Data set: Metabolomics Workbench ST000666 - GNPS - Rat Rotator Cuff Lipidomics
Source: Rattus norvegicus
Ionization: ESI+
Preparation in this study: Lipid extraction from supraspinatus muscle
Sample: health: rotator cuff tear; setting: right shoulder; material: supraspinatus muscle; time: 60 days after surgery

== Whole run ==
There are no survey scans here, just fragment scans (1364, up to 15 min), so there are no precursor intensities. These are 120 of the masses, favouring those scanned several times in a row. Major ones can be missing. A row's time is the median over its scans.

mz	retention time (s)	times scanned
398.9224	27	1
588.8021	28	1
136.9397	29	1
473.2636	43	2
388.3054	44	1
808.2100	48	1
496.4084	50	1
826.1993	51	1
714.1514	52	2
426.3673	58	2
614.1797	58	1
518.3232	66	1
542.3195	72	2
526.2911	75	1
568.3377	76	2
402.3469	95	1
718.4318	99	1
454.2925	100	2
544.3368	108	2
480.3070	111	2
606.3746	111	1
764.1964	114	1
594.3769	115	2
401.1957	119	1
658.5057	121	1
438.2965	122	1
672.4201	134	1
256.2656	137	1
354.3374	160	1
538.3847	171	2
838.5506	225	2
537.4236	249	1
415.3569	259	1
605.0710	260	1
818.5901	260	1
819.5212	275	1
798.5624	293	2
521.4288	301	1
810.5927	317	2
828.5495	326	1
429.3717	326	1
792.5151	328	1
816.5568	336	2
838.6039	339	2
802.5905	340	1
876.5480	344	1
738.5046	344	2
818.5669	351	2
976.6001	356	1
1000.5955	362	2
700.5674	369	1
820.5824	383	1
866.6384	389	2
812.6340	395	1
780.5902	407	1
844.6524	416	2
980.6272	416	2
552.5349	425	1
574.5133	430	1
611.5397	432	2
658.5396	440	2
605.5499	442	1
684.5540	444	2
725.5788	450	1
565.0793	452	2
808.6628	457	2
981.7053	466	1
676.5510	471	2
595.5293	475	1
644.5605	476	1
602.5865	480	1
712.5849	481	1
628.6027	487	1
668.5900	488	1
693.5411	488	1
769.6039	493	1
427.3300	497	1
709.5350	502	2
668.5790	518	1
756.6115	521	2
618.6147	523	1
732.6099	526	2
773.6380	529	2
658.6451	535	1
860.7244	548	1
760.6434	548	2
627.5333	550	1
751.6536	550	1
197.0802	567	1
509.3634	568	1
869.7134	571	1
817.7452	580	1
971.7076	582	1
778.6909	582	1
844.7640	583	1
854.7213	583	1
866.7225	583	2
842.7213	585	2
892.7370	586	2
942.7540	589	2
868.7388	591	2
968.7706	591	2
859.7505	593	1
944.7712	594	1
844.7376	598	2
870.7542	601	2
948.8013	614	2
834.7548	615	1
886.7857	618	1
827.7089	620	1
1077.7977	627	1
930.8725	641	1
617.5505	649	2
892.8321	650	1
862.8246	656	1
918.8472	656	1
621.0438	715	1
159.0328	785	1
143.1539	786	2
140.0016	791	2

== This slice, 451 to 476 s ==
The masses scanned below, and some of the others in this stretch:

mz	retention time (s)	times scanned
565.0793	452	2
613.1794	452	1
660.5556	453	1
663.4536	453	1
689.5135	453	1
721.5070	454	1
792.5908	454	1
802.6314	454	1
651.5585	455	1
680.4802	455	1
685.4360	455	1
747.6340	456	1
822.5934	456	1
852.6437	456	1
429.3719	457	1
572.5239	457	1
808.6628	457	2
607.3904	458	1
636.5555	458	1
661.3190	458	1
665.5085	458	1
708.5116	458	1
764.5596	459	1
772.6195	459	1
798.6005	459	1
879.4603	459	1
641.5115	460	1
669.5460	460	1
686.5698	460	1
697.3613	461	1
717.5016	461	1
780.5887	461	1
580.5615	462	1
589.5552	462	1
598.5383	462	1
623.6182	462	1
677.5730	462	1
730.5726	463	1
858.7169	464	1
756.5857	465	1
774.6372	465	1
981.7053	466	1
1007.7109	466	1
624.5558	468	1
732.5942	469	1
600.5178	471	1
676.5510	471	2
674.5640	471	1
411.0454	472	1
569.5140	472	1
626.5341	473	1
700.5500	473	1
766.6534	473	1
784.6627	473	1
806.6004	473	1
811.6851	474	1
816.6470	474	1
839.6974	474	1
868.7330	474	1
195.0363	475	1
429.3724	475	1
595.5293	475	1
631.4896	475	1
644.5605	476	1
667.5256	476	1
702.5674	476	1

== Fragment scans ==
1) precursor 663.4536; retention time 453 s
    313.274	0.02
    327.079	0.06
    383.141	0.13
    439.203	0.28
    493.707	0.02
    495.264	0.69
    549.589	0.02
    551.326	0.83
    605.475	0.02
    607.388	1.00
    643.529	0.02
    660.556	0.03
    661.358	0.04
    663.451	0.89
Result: Level 2: Tris(2,4-di-tert-butylphenyl)phosphate | C42H63O4P | [M+H]+ | CC(C)(C)c1ccc(OP(=O)(Oc2ccc(C(C)(C)C)cc2C(C)(C)C)Oc2ccc(C(C)(C)C)cc2C(C)(C)C)c(C(C)(C)C)c1. (Organic phosphoric acids and derivatives).
Assigned peaks: m/z 383.141 C22H24O4P+ | m/z 439.203 C26H32O4P+ | m/z 495.264 C30H40O4P+ | m/z 551.326 C34H48O4P+ | m/z 607.388 C38H56O4P+ (C4H8 lost) | m/z 663.451 C42H64O4P+ precursor

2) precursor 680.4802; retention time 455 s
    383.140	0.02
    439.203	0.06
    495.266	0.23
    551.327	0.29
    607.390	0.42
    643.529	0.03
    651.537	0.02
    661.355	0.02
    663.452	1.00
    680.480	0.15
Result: Elutes with scan 1, and together they fit one molecule, C42H63O4P, as [M+H]+ there and [M+NH4]+ here. [M+NH4]+ of C42H63O4P, probably Tris(2,4-di-tert-butylphenyl)phosphate, CC(C)(C)c1ccc(OP(=O)(Oc2ccc(C(C)(C)C)cc2C(C)(C)C)Oc2ccc(C(C)(C)C)cc2C(C)(C)C)c(C(C)(C)C)c1. (p = 0.73). Likely class: Organic phosphoric acids and derivatives.
Assigned peaks: m/z 439.203 C26H32O4P+ | m/z 495.266 C30H40O4P+ | m/z 551.327 C34H48O4P+ | m/z 607.390 C38H56O4P+ (C4H11N lost) | m/z 663.452 C42H64O4P+ (NH3 lost) | m/z 680.480 C42H67NO4P+ precursor
Chance of each structure for C42H63O4P [M+NH4]+: 0.73 Tris(2,4-di-tert-butylphenyl)phosphate, CC(C)(C)c1ccc(OP(=O)(Oc2ccc(C(C)(C)C)cc2C(C)(C)C)Oc2ccc(C(C)(C)C)cc2C(C)(C)C)c(C(C)(C)C)c1 | 0.04 tris(3,5-ditert-butylphenyl) phosphate, CC(C)(C)c1cc(OP(=O)(Oc2cc(C(C)(C)C)cc(C(C)(C)C)c2)Oc2cc(C(C)(C)C)cc(C(C)(C)C)c2)cc(C(C)(C)C)c1 | 0.23 something else

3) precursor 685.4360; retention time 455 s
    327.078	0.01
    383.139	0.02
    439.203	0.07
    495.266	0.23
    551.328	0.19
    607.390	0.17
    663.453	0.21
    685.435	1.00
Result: Comes out with scan 1, and the two masses fit one molecule, C42H63O4P, as [M+H]+ there and [M+Na]+ here. Tentatively Tris(2,4-di-tert-butylphenyl)phosphate, CC(C)(C)c1ccc(OP(=O)(Oc2ccc(C(C)(C)C)cc2C(C)(C)C)Oc2ccc(C(C)(C)C)cc2C(C)(C)C)c(C(C)(C)C)c1 (C42H63O4P, [M+Na]+). (p = 0.63). Likely class: Organic phosphoric acids and derivatives.
Chance of each structure for C42H63O4P [M+Na]+: 0.63 Tris(2,4-di-tert-butylphenyl)phosphate, CC(C)(C)c1ccc(OP(=O)(Oc2ccc(C(C)(C)C)cc2C(C)(C)C)Oc2ccc(C(C)(C)C)cc2C(C)(C)C)c(C(C)(C)C)c1 | 0.05 tris(3,5-ditert-butylphenyl) phosphate, CC(C)(C)c1cc(OP(=O)(Oc2cc(C(C)(C)C)cc(C(C)(C)C)c2)Oc2cc(C(C)(C)C)cc(C(C)(C)C)c2)cc(C(C)(C)C)c1 | 0.32 something else

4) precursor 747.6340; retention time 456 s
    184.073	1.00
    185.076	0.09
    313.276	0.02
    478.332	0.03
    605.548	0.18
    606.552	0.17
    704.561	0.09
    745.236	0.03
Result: [M+H]+ of SM 37:0;O2, C42H87N2O6P (rule-based lipid annotation).
Assigned peaks: m/z 184.073 C5H15NO4P+

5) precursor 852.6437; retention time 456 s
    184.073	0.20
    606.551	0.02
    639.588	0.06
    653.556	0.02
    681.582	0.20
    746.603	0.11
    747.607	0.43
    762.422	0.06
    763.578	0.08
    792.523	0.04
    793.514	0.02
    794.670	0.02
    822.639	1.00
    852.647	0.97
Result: Best ion formula, uncertain: C49H91NO8P+.
Assigned peaks: m/z 184.073 C5H15NO4P+ | m/z 747.607 C46H84O5P+ | m/z 763.578 C49H80O4P+ | m/z 822.639 C48H89NO7P+ (CH2O lost) | m/z 852.647 C49H91NO8P+ precursor

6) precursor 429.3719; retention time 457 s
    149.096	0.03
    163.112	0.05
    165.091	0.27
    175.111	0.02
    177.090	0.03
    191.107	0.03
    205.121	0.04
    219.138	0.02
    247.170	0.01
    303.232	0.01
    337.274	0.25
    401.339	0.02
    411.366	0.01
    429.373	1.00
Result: Ion formula C29H49O2+; adduct and structure open. (p = 0.99). Likely class: Prenol lipids.
Assigned peaks: m/z 149.096 C10H13O+ | m/z 163.112 C11H15O+ | m/z 165.091 C10H13O2+ | m/z 175.111 C12H15O+ | m/z 177.090 C11H13O2+ | m/z 191.107 C12H15O2+ | m/z 205.121 C13H17O2+ | m/z 219.138 C14H19O2+ | m/z 247.170 C16H23O2+ | m/z 303.232 C20H31O2+ | m/z 401.339 C27H45O2+ (C2H4 lost) | m/z 429.373 C29H49O2+ precursor
Chance of each structure: 0.12 Cc1c(C)c2c(c(C)c1O)C=CC(C)(CCCC(C)CCCC(C)CCCC(C)C)O2 as [M+H]+ | 0.09 Tocopherylquinone, CC1=C(C)C(=O)C(CCC(C)(O)CCCC(C)CCCC(C)CCCC(C)C)=C(C)C1=O as [M+H-H2O]+ | 0.04 Cc1c(C)c2c(c(C)c1O)CCC(C)(CCCC(C)CCCC(C)CCCC(C)(C)O)O2 as [M+H-H2O]+ | 0.03 13-hydroxy-alpha-tocopherol, Cc1c(C)c2c(c(C)c1O)CCC(C)(CCCC(C)CCCC(C)CCCC(C)CO)O2 as [M+H-H2O]+ | 0.72 something else

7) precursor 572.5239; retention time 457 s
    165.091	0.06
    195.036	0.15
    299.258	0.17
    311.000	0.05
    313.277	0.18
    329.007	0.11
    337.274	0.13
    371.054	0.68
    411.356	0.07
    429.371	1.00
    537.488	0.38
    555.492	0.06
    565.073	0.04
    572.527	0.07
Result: Best ion formula, uncertain: C34H70NO5+. Much of the strong signal is not assigned to this ion.

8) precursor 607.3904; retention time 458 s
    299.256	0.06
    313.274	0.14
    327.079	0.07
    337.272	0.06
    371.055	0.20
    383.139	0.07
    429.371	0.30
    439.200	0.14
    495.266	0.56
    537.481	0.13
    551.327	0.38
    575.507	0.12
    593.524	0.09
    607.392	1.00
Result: Best ion formula, uncertain: C38H56O4P+.

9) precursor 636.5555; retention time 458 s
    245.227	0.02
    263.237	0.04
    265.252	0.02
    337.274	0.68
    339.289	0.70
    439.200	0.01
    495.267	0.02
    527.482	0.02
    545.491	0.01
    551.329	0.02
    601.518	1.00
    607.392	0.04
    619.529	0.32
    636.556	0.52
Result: Level 3: DG 18:1_18:2 | C39H70O5 | [M+NH4]+.
Assigned peaks: m/z 263.237 C18H31O+ | m/z 337.274 C21H37O3+ | m/z 339.289 C21H39O3+ | m/z 601.518 C39H69O4+ (H2O + NH3 lost) | m/z 619.529 C39H71O5+ (NH3 lost)

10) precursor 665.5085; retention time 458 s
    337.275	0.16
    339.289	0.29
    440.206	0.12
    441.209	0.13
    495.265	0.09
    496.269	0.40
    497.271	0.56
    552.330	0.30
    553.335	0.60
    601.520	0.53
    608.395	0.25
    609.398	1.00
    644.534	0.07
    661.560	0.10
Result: Best ion formula, uncertain: C41H70NaO5+.

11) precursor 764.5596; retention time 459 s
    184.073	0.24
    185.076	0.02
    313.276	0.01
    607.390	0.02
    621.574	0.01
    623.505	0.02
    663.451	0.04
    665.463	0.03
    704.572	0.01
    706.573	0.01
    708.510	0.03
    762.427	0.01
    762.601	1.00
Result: Best ion formula, uncertain: C44H79NO7P+. Much of the strong signal is not assigned to this ion.

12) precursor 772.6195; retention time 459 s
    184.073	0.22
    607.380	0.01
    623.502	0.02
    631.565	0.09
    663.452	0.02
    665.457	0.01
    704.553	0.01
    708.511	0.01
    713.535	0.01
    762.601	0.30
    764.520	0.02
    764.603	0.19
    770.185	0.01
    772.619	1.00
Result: Lipid: PC O-36:2 (C44H86NO7P, [M+H]+). Sum composition; the individual chains are not resolved.
Assigned peaks: m/z 184.073 C5H15NO4P+ | m/z 623.502 C34H72O7P+ | m/z 631.565 C41H75O4+ | m/z 772.619 C44H87NO7P+ precursor

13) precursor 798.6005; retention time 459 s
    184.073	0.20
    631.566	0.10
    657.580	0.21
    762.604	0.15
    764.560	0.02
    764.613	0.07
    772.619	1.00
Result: Best ion formula, uncertain: C45H85NO8P+.

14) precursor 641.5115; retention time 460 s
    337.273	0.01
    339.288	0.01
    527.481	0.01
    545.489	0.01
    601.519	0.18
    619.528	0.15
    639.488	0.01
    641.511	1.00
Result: Appears at about the same time as scan 9, and together they fit one molecule, C39H70O5, as [M+NH4]+ there and [M+Na]+ here. So this ion is probably C39H70NaO5+.

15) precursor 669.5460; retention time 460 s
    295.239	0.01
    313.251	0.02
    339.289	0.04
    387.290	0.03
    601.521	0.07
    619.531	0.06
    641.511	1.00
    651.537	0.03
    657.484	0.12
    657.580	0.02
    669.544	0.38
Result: Best ion formula, uncertain: C43H73O5+.
Assigned peaks: m/z 339.289 C21H39O3+ | m/z 601.521 C39H69O4+ (C4H4O lost) | m/z 619.531 C39H71O5+ (C4H2 lost) | m/z 641.511 C41H69O5+ (C2H4 lost) | m/z 669.544 C43H73O5+ precursor

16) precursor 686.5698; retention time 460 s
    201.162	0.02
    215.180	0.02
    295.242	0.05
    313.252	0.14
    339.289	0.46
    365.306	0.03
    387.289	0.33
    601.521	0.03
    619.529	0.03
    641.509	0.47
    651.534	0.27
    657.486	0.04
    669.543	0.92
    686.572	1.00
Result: [M+NH4]+ of DG 18:1_22:5, C43H72O5 (rule-based lipid annotation).
Assigned peaks: m/z 295.242 C22H31+ | m/z 313.252 C22H33O+ | m/z 339.289 C21H39O3+ | m/z 387.289 C25H39O3+ | m/z 641.509 C41H69O5+ (C2H7N lost) | m/z 651.534 C43H71O4+ (H2O + NH3 lost) | m/z 669.543 C43H73O5+ (NH3 lost) | m/z 686.572 C43H76NO5+ precursor

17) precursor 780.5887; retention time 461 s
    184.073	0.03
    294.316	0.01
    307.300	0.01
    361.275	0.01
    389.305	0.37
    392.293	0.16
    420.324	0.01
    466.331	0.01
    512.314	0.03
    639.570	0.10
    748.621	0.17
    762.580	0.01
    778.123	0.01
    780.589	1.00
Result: Ion formula C45H83NO7P+; adduct and structure open. (p = 0.99). Likely class: Glycerophospholipids.
Assigned peaks: m/z 184.073 C5H15NO4P+ | m/z 389.305 C25H41O3+ | m/z 512.314 C27H47NO6P+ | m/z 639.570 C43H75O3+ | m/z 780.589 C45H83NO7P+ precursor

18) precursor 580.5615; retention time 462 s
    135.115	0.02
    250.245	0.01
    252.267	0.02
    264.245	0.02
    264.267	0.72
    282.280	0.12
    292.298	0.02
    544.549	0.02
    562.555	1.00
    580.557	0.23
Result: A weak lead: Cer 37:1;O2, C37H73NO3, [M+H]+. (p = 0.70).
Assigned peaks: m/z 264.267 C18H34N+ | m/z 282.280 C18H36NO+ | m/z 562.555 C37H72NO2+ (H2O lost)

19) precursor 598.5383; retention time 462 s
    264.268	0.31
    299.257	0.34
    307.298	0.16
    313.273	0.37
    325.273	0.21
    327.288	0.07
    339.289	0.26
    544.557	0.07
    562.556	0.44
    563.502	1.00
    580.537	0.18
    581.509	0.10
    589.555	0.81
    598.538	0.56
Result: Ion formula C36H72NO5+; adduct and structure open. (p = 0.92). Likely class: Glycerolipids.
Assigned peaks: m/z 264.268 C18H34N+ | m/z 299.257 C18H35O3+ | m/z 307.298 C21H39O+ | m/z 313.273 C19H37O3+ | m/z 325.273 C20H37O3+ | m/z 327.288 C20H39O3+ | m/z 339.289 C21H39O3+ | m/z 563.502 C36H67O4+ (H2O + NH3 lost) | m/z 598.538 C36H72NO5+ precursor

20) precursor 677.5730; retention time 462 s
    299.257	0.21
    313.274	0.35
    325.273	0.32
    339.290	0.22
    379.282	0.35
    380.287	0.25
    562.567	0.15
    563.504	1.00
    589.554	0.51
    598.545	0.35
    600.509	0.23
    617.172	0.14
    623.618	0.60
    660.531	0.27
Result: Best ion formula, uncertain: C42H77O6+. (p = 0.54).
Assigned peaks: m/z 299.257 C18H35O3+ | m/z 313.274 C19H37O3+ | m/z 325.273 C20H37O3+ | m/z 339.290 C21H39O3+ | m/z 379.282 C23H39O4+ | m/z 563.504 C36H67O4+ | m/z 589.554 C39H73O3+ (C3H4O3 lost) | m/z 600.509 C39H68O4+•

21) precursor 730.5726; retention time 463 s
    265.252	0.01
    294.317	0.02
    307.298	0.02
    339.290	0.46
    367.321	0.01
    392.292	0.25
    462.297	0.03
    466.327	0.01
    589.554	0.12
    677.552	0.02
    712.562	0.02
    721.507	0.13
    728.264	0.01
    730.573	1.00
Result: A weak lead: PE O-36:2, C41H80NO7P, [M+H]+. (p = 0.54).
Assigned peaks: m/z 339.290 C21H39O3+ | m/z 462.297 C23H45NO6P+ | m/z 589.554 C39H73O3+ | m/z 712.562 C41H79NO6P+ (H2O lost) | m/z 730.573 C41H81NO7P+ precursor

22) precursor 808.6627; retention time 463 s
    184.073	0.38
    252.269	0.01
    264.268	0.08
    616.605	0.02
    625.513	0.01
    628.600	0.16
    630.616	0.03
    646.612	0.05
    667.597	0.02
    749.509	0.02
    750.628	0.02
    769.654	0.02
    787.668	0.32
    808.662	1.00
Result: Mass differences fit C6H10O5 to 646.612, C6H12O6 to 628.600.

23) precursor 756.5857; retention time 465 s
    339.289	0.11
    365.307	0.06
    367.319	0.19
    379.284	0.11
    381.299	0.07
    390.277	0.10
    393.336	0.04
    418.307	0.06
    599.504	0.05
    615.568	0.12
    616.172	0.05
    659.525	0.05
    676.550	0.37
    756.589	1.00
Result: Ion formula C43H83NO7P+; adduct and structure open. (p = 0.95). Likely class: Glycerophospholipids.
Assigned peaks: m/z 339.289 C21H39O3+ | m/z 367.319 C23H43O3+ | m/z 379.284 C23H39O4+ | m/z 381.299 C23H41O4+ | m/z 393.336 C25H45O3+ | m/z 418.307 C22H45NO4P+ | m/z 615.568 C41H75O3+ | m/z 756.589 C43H83NO7P+ precursor

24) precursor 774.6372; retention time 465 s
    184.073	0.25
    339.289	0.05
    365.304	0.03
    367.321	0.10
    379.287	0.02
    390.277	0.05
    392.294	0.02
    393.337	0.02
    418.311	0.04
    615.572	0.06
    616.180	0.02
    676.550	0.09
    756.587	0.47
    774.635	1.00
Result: ether phosphatidylcholine; PC O-36:1; C44H88NO7P; [M+H]+.
Assigned peaks: m/z 184.073 C5H15NO4P+ | m/z 339.289 C21H39O3+ | m/z 365.304 C23H41O3+ | m/z 367.321 C23H43O3+ | m/z 393.337 C25H45O3+ | m/z 615.572 C41H75O3+ | m/z 774.635 C44H89NO7P+ precursor

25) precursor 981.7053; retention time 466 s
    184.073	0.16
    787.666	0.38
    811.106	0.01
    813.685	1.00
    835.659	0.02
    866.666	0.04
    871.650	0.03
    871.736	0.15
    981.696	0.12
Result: Best ion formula, uncertain: C58H98N2O8P+. (p = 0.56).
Assigned peaks: m/z 184.073 C5H15NO4P+ | m/z 981.696 C58H98N2O8P+ precursor

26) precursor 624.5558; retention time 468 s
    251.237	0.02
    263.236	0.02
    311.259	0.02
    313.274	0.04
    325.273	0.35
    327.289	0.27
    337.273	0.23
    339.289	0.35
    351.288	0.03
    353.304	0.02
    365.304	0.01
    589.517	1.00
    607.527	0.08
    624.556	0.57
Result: [M+NH4]+ of DG 35:2, C38H70O5 (rule-based lipid annotation). Only the total of carbons and double bonds is known.
Assigned peaks: m/z 313.274 C19H37O3+ | m/z 325.273 C20H37O3+ | m/z 327.289 C20H39O3+ | m/z 337.273 C21H37O3+ | m/z 339.289 C21H39O3+ | m/z 589.517 C38H69O4+ (H2O + NH3 lost) | m/z 607.527 C38H71O5+ (NH3 lost) | m/z 624.556 C38H74NO5+ precursor

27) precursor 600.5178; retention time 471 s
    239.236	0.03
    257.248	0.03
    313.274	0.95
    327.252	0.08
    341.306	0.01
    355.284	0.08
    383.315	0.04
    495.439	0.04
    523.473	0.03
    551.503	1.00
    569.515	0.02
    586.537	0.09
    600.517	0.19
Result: Ion formula C35H70NO6+; adduct and structure open.

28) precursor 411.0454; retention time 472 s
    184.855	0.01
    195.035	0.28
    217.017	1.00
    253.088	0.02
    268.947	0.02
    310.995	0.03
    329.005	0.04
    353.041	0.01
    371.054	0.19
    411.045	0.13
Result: Candidate ion formulas, none certain: C15H17NaO10P+, score 0.20.

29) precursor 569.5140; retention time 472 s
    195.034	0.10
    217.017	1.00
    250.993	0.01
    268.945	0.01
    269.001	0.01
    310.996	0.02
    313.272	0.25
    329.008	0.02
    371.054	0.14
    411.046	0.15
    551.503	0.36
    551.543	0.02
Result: Ion formula C35H69O5+; adduct and structure open. Much of the strong signal is not assigned to this ion.

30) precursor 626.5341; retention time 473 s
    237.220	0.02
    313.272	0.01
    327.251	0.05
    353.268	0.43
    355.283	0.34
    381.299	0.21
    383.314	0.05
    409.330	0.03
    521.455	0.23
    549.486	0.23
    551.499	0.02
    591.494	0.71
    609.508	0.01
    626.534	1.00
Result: Ion formula C37H72NO6+; adduct and structure open. (p = 0.98). Likely class: Glycerolipids.
Assigned peaks: m/z 327.251 C19H35O4+ | m/z 353.268 C21H37O4+ | m/z 355.283 C21H39O4+ | m/z 381.299 C23H41O4+ | m/z 383.314 C23H43O4+ | m/z 409.330 C25H45O4+ | m/z 521.455 C33H61O4+ | m/z 549.486 C35H65O4+ (C2H7NO2 lost) | m/z 591.494 C37H67O5+ (H2O + NH3 lost) | m/z 626.534 C37H72NO6+ precursor

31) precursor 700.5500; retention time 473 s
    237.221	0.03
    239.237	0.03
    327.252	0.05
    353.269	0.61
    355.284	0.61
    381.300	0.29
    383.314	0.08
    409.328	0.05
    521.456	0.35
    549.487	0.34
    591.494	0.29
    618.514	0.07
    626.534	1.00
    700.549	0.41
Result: Best ion formula, uncertain: C43H74NO6+. (p = 0.69).
Assigned peaks: m/z 327.252 C19H35O4+ | m/z 353.269 C21H37O4+ | m/z 355.284 C21H39O4+ | m/z 381.300 C23H41O4+ | m/z 383.314 C23H43O4+ | m/z 521.456 C33H61O4+ | m/z 549.487 C35H65O4+ | m/z 591.494 C37H67O5+ | m/z 700.549 C43H74NO6+ precursor

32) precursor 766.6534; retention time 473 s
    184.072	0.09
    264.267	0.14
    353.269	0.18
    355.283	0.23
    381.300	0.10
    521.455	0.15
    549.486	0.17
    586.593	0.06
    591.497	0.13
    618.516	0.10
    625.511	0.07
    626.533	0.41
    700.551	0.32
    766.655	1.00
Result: A weak lead: HexCer 40:1;O2, C46H89NO8, [M+H-H2O]+. (p = 0.59).
Assigned peaks: m/z 264.267 C18H34N+ | m/z 353.269 C21H37O4+ | m/z 355.283 C21H39O4+ | m/z 381.300 C23H41O4+ | m/z 521.455 C33H61O4+ | m/z 549.486 C35H65O4+ | m/z 586.593 C40H76NO+ | m/z 591.497 C37H67O5+ | m/z 626.533 C37H72NO6+ | m/z 766.655 C46H88NO7+ precursor

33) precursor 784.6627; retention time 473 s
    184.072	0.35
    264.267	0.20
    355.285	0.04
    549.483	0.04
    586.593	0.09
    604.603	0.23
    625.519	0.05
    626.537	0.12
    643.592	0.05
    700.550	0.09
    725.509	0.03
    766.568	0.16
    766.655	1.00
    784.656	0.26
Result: Elutes with scan 32, and the two masses fit one molecule, C46H89NO8, as [M+H-H2O]+ there and [M+H]+ here. Without that clue: Mass differences fit H2O to 766.655, C6H12O6 to 604.603.

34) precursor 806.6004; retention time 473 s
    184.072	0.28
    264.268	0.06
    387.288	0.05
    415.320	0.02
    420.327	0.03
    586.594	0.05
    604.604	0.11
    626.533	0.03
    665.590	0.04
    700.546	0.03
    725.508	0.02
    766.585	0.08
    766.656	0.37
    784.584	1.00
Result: Best ion formula, uncertain: C47H85NO7P+. A better scan would help confirm this.

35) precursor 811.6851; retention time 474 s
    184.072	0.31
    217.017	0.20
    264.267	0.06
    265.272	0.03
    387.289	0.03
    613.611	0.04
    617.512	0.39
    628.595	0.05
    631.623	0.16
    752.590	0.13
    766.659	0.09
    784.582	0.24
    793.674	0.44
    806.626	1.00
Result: Mass differences fit H2O to 793.674, C6H12O6 to 631.623.

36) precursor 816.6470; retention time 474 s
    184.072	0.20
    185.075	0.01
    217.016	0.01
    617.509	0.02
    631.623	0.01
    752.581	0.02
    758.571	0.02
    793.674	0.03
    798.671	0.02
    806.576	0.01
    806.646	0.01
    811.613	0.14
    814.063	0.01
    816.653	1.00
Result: Fragments are those of a phosphatidylcholine. Mass fits PC 38:1, C46H90NO8P, as [M+H]+.
Assigned peaks: m/z 184.072 C5H15NO4P+ | m/z 758.571 C42H81NO8P+ (C4H10 lost) | m/z 816.653 C46H91NO8P+ precursor

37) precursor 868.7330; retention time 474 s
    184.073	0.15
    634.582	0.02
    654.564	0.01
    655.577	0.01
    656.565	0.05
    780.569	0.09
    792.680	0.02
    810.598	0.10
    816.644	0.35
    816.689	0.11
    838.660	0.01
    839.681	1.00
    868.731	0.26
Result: Best ion formula, uncertain: C55H98NO6+. A better scan would help confirm this. Much of the strong signal is not assigned to this ion.

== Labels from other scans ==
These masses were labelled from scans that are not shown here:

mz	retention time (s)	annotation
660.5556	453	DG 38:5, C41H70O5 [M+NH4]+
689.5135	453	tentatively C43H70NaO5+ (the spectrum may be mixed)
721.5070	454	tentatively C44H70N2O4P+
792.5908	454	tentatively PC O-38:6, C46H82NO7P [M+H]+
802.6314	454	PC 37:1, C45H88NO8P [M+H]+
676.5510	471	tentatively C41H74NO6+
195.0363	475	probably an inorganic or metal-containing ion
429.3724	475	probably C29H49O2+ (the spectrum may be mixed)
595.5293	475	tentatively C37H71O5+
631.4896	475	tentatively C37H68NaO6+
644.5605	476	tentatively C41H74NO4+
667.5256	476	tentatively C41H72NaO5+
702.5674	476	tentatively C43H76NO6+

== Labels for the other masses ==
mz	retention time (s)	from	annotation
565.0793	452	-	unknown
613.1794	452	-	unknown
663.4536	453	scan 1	putatively Tris(2,4-di-tert-butylphenyl)phosphate, C42H63O4P [M+H]+, usually a lab contaminant
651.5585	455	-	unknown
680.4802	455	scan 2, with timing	probably [M+NH4]+ of the molecule that gives 663.4536 (putatively Tris(2,4-di-tert-butylphenyl)phosphate), usually a lab contaminant
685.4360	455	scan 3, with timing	probably [M+Na]+ of the molecule that gives 663.4536 (putatively Tris(2,4-di-tert-butylphenyl)phosphate), usually a lab contaminant
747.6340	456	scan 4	SM 37:0;O2, C42H87N2O6P [M+H]+
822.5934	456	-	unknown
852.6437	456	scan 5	tentatively C49H91NO8P+
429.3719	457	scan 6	C29H49O2+
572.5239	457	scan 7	tentatively C34H70NO5+ (the spectrum may be mixed)
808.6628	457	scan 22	unknown
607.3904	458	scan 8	tentatively C38H56O4P+
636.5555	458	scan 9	DG 18:1_18:2, C39H70O5 [M+NH4]+
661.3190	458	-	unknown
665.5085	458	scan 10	tentatively C41H70NaO5+
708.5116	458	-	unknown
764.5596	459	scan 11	tentatively C44H79NO7P+ (the spectrum may be mixed)
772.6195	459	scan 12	PC O-36:2, C44H86NO7P [M+H]+
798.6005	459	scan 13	tentatively C45H85NO8P+
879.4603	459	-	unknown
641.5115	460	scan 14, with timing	probably [M+Na]+ of the molecule that gives 636.5555 (DG 18:1_18:2)
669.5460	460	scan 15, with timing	probably [M+H]+ of the molecule that gives 686.5698 (DG 18:1_22:5)
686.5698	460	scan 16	DG 18:1_22:5, C43H72O5 [M+NH4]+
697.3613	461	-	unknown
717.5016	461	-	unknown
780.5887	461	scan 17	C45H83NO7P+
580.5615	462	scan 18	tentatively Cer 37:1;O2, C37H73NO3 [M+H]+
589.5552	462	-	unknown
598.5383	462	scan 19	C36H72NO5+
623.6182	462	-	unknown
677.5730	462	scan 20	tentatively C42H77O6+
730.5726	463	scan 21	tentatively PE O-36:2, C41H80NO7P [M+H]+
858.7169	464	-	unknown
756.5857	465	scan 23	C43H83NO7P+
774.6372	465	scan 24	PC O-36:1, C44H88NO7P [M+H]+
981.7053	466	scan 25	tentatively C58H98N2O8P+
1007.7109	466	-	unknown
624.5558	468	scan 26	DG 35:2, C38H70O5 [M+NH4]+
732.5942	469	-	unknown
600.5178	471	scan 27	probably C35H70NO6+
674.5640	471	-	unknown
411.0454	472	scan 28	unknown
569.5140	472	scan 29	probably C35H69O5+ (the spectrum may be mixed)
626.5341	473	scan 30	C37H72NO6+
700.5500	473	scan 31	tentatively C43H74NO6+
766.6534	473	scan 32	tentatively HexCer 40:1;O2, C46H89NO8 [M+H-H2O]+
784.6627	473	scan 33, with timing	probably [M+H]+ of the molecule that gives 766.6534 (tentatively HexCer 40:1;O2)
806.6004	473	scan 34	tentatively C47H85NO7P+
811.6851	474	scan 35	unknown
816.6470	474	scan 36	PC 38:1, C46H90NO8P [M+H]+
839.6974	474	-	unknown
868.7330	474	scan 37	tentatively C55H98NO6+ (the spectrum may be mixed)

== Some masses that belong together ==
- At 453 s, 3 masses probably come from one molecule, putatively Tris(2,4-di-tert-butylphenyl)phosphate (C42H63O4P), usually a lab contaminant: 663.4536 [M+H]+, 685.4360 [M+Na]+ and 680.4802 [M+NH4]+.
- At 458 s, 2 masses probably come from one molecule, DG 18:1_18:2 (C39H70O5): 636.5555 [M+NH4]+ and 641.5115 [M+Na]+.
- At 460 s, 2 masses probably come from one molecule, DG 18:1_22:5 (C43H72O5): 686.5698 [M+NH4]+ and 669.5460 [M+H]+.
- At 473 s, 2 masses probably come from one molecule, tentatively HexCer 40:1;O2 (C46H89NO8): 766.6534 [M+H-H2O]+ and 784.6627 [M+H]+.